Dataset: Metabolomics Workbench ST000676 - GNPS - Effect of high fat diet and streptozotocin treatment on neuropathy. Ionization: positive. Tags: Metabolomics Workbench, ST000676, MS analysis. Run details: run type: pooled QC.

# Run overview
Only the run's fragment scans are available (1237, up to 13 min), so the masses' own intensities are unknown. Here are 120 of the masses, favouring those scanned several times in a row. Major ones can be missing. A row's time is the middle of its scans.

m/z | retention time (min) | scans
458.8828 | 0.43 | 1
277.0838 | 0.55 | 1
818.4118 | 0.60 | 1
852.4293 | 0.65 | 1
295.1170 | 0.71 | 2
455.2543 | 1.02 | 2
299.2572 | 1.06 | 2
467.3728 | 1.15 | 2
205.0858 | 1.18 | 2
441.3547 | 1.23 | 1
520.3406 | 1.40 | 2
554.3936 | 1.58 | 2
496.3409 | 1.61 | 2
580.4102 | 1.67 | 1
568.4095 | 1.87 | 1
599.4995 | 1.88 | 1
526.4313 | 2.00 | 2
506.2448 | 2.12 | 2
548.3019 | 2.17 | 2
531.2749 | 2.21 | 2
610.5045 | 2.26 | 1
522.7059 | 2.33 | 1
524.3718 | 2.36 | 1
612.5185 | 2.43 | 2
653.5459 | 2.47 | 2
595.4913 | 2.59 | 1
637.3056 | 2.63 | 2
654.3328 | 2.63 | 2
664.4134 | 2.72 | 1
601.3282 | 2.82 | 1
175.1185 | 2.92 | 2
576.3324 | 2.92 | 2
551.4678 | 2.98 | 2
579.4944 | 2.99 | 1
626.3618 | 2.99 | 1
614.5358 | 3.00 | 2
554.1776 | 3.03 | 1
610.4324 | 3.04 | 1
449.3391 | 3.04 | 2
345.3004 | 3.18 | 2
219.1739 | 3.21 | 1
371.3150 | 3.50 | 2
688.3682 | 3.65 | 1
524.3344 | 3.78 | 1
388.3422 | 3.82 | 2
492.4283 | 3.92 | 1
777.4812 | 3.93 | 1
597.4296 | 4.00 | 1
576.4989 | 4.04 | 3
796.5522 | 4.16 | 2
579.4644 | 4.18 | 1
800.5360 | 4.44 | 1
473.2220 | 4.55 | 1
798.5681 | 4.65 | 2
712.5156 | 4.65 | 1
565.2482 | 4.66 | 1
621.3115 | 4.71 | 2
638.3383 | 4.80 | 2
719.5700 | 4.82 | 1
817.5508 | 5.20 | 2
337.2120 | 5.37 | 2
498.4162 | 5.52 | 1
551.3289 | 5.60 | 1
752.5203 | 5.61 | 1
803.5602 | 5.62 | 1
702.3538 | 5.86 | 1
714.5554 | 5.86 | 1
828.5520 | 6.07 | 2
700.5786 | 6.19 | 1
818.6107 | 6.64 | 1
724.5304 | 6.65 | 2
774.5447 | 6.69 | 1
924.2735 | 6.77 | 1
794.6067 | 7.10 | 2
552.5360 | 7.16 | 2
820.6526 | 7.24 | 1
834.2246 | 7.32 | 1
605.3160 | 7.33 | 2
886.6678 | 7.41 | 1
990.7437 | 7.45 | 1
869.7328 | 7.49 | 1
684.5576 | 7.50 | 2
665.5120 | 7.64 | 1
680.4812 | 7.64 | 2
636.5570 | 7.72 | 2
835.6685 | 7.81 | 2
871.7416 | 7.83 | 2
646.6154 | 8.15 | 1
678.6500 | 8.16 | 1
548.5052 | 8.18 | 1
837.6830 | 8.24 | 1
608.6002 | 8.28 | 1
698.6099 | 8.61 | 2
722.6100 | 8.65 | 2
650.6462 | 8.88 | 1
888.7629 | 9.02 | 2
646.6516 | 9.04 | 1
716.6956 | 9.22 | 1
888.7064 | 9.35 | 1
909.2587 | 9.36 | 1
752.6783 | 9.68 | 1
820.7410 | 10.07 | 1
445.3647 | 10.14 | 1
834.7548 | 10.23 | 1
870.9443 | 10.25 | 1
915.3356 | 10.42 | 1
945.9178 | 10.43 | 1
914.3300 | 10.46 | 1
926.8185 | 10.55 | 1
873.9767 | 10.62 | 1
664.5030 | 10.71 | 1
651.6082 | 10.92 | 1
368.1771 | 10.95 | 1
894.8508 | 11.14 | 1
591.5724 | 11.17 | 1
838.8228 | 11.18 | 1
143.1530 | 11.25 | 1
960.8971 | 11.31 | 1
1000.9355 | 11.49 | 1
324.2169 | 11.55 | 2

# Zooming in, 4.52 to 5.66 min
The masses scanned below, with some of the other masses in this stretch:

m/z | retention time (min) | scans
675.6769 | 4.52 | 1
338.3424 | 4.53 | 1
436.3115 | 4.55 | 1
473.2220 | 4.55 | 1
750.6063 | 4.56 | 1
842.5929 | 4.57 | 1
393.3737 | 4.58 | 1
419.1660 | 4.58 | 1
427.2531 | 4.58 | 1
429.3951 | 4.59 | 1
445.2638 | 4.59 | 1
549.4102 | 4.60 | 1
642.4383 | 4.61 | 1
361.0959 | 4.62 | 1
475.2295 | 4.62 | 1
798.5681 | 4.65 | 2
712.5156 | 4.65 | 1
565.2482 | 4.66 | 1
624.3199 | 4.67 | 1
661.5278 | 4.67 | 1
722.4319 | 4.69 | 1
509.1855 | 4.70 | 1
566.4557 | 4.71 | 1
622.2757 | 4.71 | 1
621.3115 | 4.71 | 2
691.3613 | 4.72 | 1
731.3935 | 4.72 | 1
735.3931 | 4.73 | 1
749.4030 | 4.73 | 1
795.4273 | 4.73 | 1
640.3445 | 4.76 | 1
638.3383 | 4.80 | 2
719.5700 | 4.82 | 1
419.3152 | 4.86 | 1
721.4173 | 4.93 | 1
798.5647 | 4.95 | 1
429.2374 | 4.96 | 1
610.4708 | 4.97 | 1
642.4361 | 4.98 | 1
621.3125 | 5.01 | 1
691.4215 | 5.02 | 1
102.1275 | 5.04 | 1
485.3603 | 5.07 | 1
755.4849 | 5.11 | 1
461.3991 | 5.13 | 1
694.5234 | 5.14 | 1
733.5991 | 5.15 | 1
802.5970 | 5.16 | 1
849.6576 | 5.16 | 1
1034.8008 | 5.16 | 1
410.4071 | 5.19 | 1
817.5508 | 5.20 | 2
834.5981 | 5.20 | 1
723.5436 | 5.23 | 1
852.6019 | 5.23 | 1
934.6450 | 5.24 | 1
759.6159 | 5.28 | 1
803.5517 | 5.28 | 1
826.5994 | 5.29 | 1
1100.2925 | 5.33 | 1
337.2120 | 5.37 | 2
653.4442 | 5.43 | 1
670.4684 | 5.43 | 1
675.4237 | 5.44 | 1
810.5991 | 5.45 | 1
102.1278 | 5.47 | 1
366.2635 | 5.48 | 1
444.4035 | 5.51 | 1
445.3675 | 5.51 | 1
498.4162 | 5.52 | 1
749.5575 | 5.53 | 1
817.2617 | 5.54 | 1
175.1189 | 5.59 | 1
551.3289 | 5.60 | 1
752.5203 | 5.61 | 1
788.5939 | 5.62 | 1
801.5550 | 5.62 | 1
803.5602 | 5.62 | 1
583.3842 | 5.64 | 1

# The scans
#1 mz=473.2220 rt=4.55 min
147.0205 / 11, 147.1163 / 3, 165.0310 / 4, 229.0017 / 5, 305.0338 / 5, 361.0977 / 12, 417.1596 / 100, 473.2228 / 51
Losses from the precursor: C4H8 to 417.1596. Formula candidates: C23H39O6P2+ 0.36. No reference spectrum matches.

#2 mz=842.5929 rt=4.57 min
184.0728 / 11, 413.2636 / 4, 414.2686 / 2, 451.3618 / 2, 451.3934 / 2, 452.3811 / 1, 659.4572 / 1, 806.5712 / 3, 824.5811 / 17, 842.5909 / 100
Tentative composition C46H85NO10P+. A better scan would help confirm this.
Peak assignments:
184.0728 = C5H15NO4P+
451.3618 = C24H51O7+
806.5712 = C46H81NO8P+ (loss of 2 H2O)
824.5811 = C46H83NO9P+ (loss of H2O)
842.5909 = C46H85NO10P+ (precursor)

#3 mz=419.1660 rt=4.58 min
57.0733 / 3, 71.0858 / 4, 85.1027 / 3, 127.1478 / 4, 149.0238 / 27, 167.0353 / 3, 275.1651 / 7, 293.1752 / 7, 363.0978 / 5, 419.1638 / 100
Low-mass fragments fit 127.1478 C9H19+, 71.0858 C5H11+. Formula: undetermined. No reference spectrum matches.

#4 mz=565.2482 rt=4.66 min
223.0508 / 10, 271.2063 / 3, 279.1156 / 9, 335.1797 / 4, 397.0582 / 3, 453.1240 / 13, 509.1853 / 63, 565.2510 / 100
Tentative composition C29H43O7P2+.
Peak assignments:
223.0508 = C11H12O3P+
271.2063 = C19H27O+
335.1797 = C26H23+
397.0582 = C17H19O7P2+
453.1240 = C21H27O7P2+
509.1853 = C25H35O7P2+ (loss of C4H8)
565.2510 = C29H43O7P2+ (precursor)

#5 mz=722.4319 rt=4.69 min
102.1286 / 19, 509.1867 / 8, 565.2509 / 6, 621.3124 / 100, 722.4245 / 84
Low-mass fragments fit 102.1286 C6H16N+. Formula candidates: C35H64NO14+ 0.31. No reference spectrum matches.

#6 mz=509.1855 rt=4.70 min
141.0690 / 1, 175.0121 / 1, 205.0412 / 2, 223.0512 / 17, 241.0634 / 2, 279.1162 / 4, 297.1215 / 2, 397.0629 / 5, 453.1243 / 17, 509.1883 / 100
Reads as metal adduct ion.

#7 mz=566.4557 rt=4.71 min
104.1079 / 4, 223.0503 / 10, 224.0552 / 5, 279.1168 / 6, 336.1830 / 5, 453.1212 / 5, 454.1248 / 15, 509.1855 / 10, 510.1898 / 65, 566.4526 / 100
Tentative composition C30H65NO6P+.

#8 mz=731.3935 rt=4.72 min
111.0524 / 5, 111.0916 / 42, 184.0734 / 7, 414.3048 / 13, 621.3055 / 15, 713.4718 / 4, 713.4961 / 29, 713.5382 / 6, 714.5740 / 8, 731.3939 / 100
Tentative composition C41H52N6NaO5+. A better scan would help confirm this.
Peak assignments:
111.0524 = C3H8N2NaO+
111.0916 = C6H11N2+
731.3939 = C41H52N6NaO5+ (precursor)
Chance of each structure for C41H52N6O5 [M+Na]+:
Palinavir, CC(C)C(NC(=O)c1ccc2ccccc2n1)C(=O)NC(Cc1ccccc1)C(O)CN1CCC(OCc2ccncc2)CC1C(=O)NC(C)(C)C 0.15
other 0.85

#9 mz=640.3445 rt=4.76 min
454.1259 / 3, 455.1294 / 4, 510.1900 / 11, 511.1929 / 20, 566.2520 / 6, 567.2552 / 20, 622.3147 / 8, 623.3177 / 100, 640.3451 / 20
Losses from the precursor: NH3 to 623.3177. Formula: undetermined. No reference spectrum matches.

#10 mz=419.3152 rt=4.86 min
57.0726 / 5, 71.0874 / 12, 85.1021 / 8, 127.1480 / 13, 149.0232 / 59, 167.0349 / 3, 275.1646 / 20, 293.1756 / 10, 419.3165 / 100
[M+H]+ of C26H42O4; probably Diisononyl phthalate, CC(C)CCCCCCOC(=O)c1ccccc1C(=O)OCCCCCCC(C)C or a near isomer. Likely class: Benzene and substituted derivatives.
Peak assignments:
85.1021 = C6H13+
127.1480 = C9H19+
149.0232 = C8H5O3+
275.1646 = C17H23O3+
293.1756 = C17H25O4+
419.3165 = C26H43O4+ (precursor)

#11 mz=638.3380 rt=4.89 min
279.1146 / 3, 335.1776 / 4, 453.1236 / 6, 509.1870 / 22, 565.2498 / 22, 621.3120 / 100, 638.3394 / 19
Tentative composition C33H54NO7P2+.
Peak assignments:
453.1236 = C21H27O7P2+
509.1870 = C25H35O7P2+
565.2498 = C29H43O7P2+ (loss of C4H11N)
621.3120 = C33H51O7P2+ (loss of NH3)
638.3394 = C33H54NO7P2+ (precursor)
Chance of each structure for C33H50O7P2 [M+NH4]+:
CC(C)(C)c1ccc(OP2OCC3(CO2)COP(=O)(Oc2ccc(C(C)(C)C)cc2C(C)(C)C)OC3)c(C(C)(C)C)c1 0.39
other 0.61

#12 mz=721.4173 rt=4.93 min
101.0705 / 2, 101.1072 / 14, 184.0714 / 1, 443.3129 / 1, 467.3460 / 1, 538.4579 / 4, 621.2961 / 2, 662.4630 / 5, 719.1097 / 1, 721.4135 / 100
Low-mass fragments fit 101.1072 C5H13N2+, 101.0705 C4H9N2O+. Formula: undetermined. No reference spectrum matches.

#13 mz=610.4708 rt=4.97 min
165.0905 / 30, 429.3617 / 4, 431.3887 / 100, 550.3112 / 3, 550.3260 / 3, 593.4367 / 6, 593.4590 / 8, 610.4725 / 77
Formula candidates: C35H64NO7+ 0.17. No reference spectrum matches.

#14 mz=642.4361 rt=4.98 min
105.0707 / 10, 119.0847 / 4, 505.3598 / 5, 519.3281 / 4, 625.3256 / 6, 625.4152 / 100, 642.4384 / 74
Tentative composition C37H61N3O4P+. A better scan would help confirm this.
Peak assignments:
105.0707 = C8H9+
625.4152 = C37H58N2O4P+ (loss of NH3)
642.4384 = C37H61N3O4P+ (precursor)

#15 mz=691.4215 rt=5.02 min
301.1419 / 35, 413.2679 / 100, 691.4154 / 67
Tentative composition C40H60NaO8+.

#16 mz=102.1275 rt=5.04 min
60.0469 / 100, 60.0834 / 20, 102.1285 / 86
Tentative composition C6H16N+.

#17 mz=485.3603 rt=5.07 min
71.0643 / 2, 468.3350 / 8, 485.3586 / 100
Tentative composition C29H50NaO4+. This ion alone may not settle the call.

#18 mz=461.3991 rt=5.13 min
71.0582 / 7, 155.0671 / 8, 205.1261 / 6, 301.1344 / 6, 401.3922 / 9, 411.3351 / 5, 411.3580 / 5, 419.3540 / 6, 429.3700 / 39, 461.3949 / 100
Formula candidates: C30H53O3+ 0.18. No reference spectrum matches.

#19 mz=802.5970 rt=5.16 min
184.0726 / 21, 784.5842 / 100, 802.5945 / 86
Tentative composition C44H85NO9P+. Likely class: Glycerophospholipids.
Peak assignments:
184.0726 = C5H15NO4P+
784.5842 = C44H83NO8P+ (loss of H2O)
802.5945 = C44H85NO9P+ (precursor)

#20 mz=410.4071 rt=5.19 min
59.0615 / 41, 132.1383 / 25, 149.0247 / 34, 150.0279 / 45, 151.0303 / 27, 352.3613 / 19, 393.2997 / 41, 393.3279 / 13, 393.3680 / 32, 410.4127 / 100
Low-mass fragments fit 132.1383 C7H18NO+. Formula: undetermined. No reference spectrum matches.

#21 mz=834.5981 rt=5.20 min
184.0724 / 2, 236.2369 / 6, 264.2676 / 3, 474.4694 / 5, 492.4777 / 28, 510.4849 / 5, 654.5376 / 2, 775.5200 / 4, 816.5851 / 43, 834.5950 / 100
Tentatively the lipid Hex2Cer 32:1;O2 (C44H83NO13, [M+H]+).
Peak assignments:
236.2369 = C16H30N+
264.2676 = C18H34N+
474.4694 = C32H60NO+
492.4777 = C32H62NO2+
510.4849 = C32H64NO3+
775.5200 = C41H75O13+ (loss of C3H9N)
816.5851 = C44H82NO12+ (loss of H2O)
834.5950 = C44H84NO13+ (precursor)

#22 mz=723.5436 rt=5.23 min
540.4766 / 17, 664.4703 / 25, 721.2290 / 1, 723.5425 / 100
Tentatively the lipid SM 34:2;O2 (C39H77N2O6P, [M+Na]+).
Peak assignments:
664.4703 = C36H68NNaO6P+ (loss of C3H9N)
723.5425 = C39H77N2NaO6P+ (precursor)

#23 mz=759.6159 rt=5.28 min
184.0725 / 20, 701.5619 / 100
Tentative composition C44H85N2NaO4P+. A better scan would help confirm this.
Peak assignments:
701.5619 = C42H79NaO4P+ (loss of C2H6N2)

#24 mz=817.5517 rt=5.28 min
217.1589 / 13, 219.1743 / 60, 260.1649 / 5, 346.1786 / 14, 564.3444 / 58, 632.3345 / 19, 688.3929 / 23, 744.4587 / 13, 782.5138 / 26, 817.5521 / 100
C48H73N4O7+; most likely C48H69N3O7 as [M+NH4]+. No structure assigned. Likely class: Benzene and substituted derivatives.
Peak assignments:
217.1589 = C15H21O+
219.1743 = C15H23O+
260.1649 = C16H22NO2+
564.3444 = C33H46N3O5+
632.3345 = C36H46N3O7+
688.3929 = C40H54N3O7+
744.4587 = C44H62N3O7+ (loss of C4H11N)
782.5138 = C48H68N3O6+ (loss of H2O + NH3)
817.5521 = C48H73N4O7+ (precursor)
Chance of each structure for C48H69N3O7 [M+NH4]+:
CC(C)(C)c1cc(Cn2c(=O)n(Cc3cc(C(C)(C)C)c(O)c(C(C)(C)C)c3)c(=O)n(C(O)c3cc(C(C)(C)C)c(O)c(C(C)(C)C)c3)c2=O)cc(C(C)(C)C)c1O (in silico) 0.12
CC(C)(C)c1cc(Cn2c(=O)n(Cc3cc(C(C)(C)C)c(O)c(C(C)(C)C)c3)c(=O)n(Cc3cc(C(C)(C)C)c(O)c(C(C)(C)CO)c3)c2=O)cc(C(C)(C)C)c1O (in silico) 0.04
other 0.84

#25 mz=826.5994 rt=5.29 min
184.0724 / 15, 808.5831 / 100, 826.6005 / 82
Tentatively the lipid PC 38:4;O (C46H84NO9P, [M+H]+). A better scan would help confirm this.
Peak assignments:
184.0724 = C5H15NO4P+
808.5831 = C46H83NO8P+ (loss of H2O)
826.6005 = C46H85NO9P+ (precursor)

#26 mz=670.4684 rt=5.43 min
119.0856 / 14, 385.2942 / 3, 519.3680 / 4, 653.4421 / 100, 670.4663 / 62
C40H64NO7+; most likely C40H60O7 as [M+NH4]+. No structure assigned.
Peak assignments:
119.0856 = C9H11+
653.4421 = C40H61O7+ (loss of NH3)
670.4663 = C40H64NO7+ (precursor)

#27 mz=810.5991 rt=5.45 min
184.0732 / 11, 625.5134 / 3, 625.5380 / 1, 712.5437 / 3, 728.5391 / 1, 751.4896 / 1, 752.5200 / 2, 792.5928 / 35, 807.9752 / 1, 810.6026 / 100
Tentative composition C46H85NO8P+. Likely class: Glycerophospholipids.
Peak assignments:
184.0732 = C5H15NO4P+
625.5134 = C34H74O7P+
712.5437 = C44H75NO4P+
752.5200 = C42H75NO8P+ (loss of C4H10)
792.5928 = C46H83NO7P+ (loss of H2O)
810.6026 = C46H85NO8P+ (precursor)

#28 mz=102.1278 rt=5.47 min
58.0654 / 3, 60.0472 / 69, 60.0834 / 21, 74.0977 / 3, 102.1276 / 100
Tentative composition C6H16N+.

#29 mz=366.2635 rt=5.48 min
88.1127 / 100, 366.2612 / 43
Tentative composition C21H36NO4+. A better scan would help confirm this.
Peak assignments:
88.1127 = C5H14N+
366.2612 = C21H36NO4+ (precursor)

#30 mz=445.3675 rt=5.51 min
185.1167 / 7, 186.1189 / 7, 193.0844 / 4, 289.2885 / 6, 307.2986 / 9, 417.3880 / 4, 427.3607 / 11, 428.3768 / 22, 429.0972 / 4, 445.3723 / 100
Formula: undetermined. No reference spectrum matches.

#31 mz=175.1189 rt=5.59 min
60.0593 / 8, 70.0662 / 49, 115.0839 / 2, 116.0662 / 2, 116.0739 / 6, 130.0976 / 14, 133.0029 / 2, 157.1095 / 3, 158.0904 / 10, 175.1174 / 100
Tentative composition C6H15N4O2+. The call may need more than this one scan.

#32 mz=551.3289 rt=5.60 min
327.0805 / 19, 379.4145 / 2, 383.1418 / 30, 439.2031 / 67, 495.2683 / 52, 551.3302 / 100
[M+H]+ of C34H47O4P; best candidate, uncertain: bis(2,4-ditert-butylphenyl) phenyl phosphate, CC(C)(C)c1ccc(OP(=O)(Oc2ccccc2)Oc2ccc(C(C)(C)C)cc2C(C)(C)C)c(C(C)(C)C)c1. Likely class: Organic phosphoric acids and derivatives.
Peak assignments:
383.1418 = C22H24O4P+
439.2031 = C26H32O4P+
495.2683 = C30H40O4P+ (loss of C4H8)
551.3302 = C34H48O4P+ (precursor)
Chance of each structure for C34H47O4P [M+H]+:
bis(2,4-ditert-butylphenyl) phenyl phosphate, CC(C)(C)c1ccc(OP(=O)(Oc2ccccc2)Oc2ccc(C(C)(C)C)cc2C(C)(C)C)c(C(C)(C)C)c1 0.55
other 0.45

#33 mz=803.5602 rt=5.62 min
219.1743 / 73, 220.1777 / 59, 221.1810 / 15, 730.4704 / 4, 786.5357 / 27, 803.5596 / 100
[M+NH4]+ of C48H69N3O6; best candidate, uncertain: Irganox 3114, CC(C)(C)c1cc(Cn2c(=O)n(Cc3cc(C(C)(C)C)c(O)c(C(C)(C)C)c3)c(=O)n(Cc3cc(C(C)(C)C)c(O)c(C(C)(C)C)c3)c2=O)cc(C(C)(C)C)c1O. Likely class: Benzene and substituted derivatives. What was isolated is the M+2 isotope of that ion.

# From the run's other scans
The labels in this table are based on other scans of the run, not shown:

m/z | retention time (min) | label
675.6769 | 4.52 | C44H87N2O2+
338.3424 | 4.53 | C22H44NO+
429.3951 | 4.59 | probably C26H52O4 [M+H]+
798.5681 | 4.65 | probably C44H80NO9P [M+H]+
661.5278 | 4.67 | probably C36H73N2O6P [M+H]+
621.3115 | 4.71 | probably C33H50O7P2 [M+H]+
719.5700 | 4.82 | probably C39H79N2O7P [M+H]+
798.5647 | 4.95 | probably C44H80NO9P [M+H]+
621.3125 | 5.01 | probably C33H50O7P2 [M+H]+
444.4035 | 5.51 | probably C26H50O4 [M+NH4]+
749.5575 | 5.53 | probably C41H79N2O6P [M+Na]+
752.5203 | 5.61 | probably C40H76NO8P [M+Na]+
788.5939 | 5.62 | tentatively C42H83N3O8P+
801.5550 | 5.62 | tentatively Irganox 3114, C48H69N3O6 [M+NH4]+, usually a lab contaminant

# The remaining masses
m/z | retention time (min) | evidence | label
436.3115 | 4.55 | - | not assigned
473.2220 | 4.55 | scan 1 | not assigned
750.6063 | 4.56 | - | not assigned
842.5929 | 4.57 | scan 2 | tentatively C46H85NO10P+
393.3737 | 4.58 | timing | probably [M+H-2H2O]+ of the molecule that gives 429.3951 (C26H52O4)
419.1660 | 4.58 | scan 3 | not assigned
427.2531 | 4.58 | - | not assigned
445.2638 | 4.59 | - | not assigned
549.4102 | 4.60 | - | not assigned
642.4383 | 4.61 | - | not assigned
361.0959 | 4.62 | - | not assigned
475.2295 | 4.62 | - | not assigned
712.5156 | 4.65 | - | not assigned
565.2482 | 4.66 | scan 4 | tentatively C29H43O7P2+
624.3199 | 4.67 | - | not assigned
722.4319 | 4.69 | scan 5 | not assigned
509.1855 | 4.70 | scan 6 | probably a metal adduct ion
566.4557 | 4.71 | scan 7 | tentatively C30H65NO6P+
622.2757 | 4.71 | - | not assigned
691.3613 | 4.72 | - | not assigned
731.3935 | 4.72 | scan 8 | tentatively C41H52N6NaO5+
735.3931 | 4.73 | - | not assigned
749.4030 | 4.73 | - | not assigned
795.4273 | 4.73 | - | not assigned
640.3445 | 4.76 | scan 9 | not assigned
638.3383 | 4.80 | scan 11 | tentatively C33H54NO7P2+
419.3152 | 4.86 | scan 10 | likely Diisononyl phthalate or an isomer, C26H42O4 [M+H]+, usually a lab contaminant
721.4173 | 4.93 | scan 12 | not assigned
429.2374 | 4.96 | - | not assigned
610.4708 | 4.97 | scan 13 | not assigned
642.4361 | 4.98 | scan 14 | tentatively C37H61N3O4P+
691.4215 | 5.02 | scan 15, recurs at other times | tentatively C40H60NaO8+ (perhaps background, or a peak's tail)
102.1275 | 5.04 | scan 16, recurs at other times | tentatively C6H16N+ (perhaps background, or a peak's tail)
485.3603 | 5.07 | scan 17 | tentatively C29H50NaO4+
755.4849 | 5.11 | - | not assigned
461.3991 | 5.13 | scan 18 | not assigned
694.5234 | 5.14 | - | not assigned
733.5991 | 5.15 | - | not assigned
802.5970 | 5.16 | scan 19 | tentatively C44H85NO9P+
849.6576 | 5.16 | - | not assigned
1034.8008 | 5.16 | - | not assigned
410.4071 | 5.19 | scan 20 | not assigned
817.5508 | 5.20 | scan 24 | probably C48H69N3O7 [M+NH4]+
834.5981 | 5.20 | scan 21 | tentatively Hex2Cer 32:1;O2, C44H83NO13 [M+H]+
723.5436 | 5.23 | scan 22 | tentatively SM 34:2;O2, C39H77N2O6P [M+Na]+
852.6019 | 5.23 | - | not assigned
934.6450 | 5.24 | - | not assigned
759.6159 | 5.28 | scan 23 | tentatively C44H85N2NaO4P+
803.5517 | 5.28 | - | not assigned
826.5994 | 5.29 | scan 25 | tentatively PC 38:4;O, C46H84NO9P [M+H]+
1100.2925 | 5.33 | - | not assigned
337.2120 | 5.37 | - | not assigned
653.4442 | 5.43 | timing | probably [M+H]+ of the molecule that gives 670.4684 (C40H60O7)
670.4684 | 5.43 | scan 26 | probably C40H60O7 [M+NH4]+
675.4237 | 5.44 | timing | probably [M+Na]+ of the molecule that gives 670.4684 (C40H60O7)
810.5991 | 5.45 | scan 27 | tentatively C46H85NO8P+
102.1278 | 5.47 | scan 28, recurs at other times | tentatively C6H16N+ (perhaps background, or a peak's tail)
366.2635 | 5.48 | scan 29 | tentatively C21H36NO4+
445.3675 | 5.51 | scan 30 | not assigned
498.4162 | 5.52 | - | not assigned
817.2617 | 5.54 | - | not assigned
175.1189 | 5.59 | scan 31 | tentatively C6H15N4O2+
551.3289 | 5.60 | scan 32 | tentatively bis(2,4-ditert-butylphenyl) phenyl phosphate, C34H47O4P [M+H]+, usually a lab contaminant
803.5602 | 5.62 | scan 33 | perhaps an isotope peak of C48H73N4O6+
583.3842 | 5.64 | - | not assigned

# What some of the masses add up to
- At 4.59 min, 2 masses probably come from one molecule, C26H52O4: 429.3951 [M+H]+ and 393.3737 [M+H-2H2O]+.
- At 5.43 min, 3 masses probably come from one molecule, C40H60O7: 670.4684 [M+NH4]+, 653.4442 [M+H]+ and 675.4237 [M+Na]+.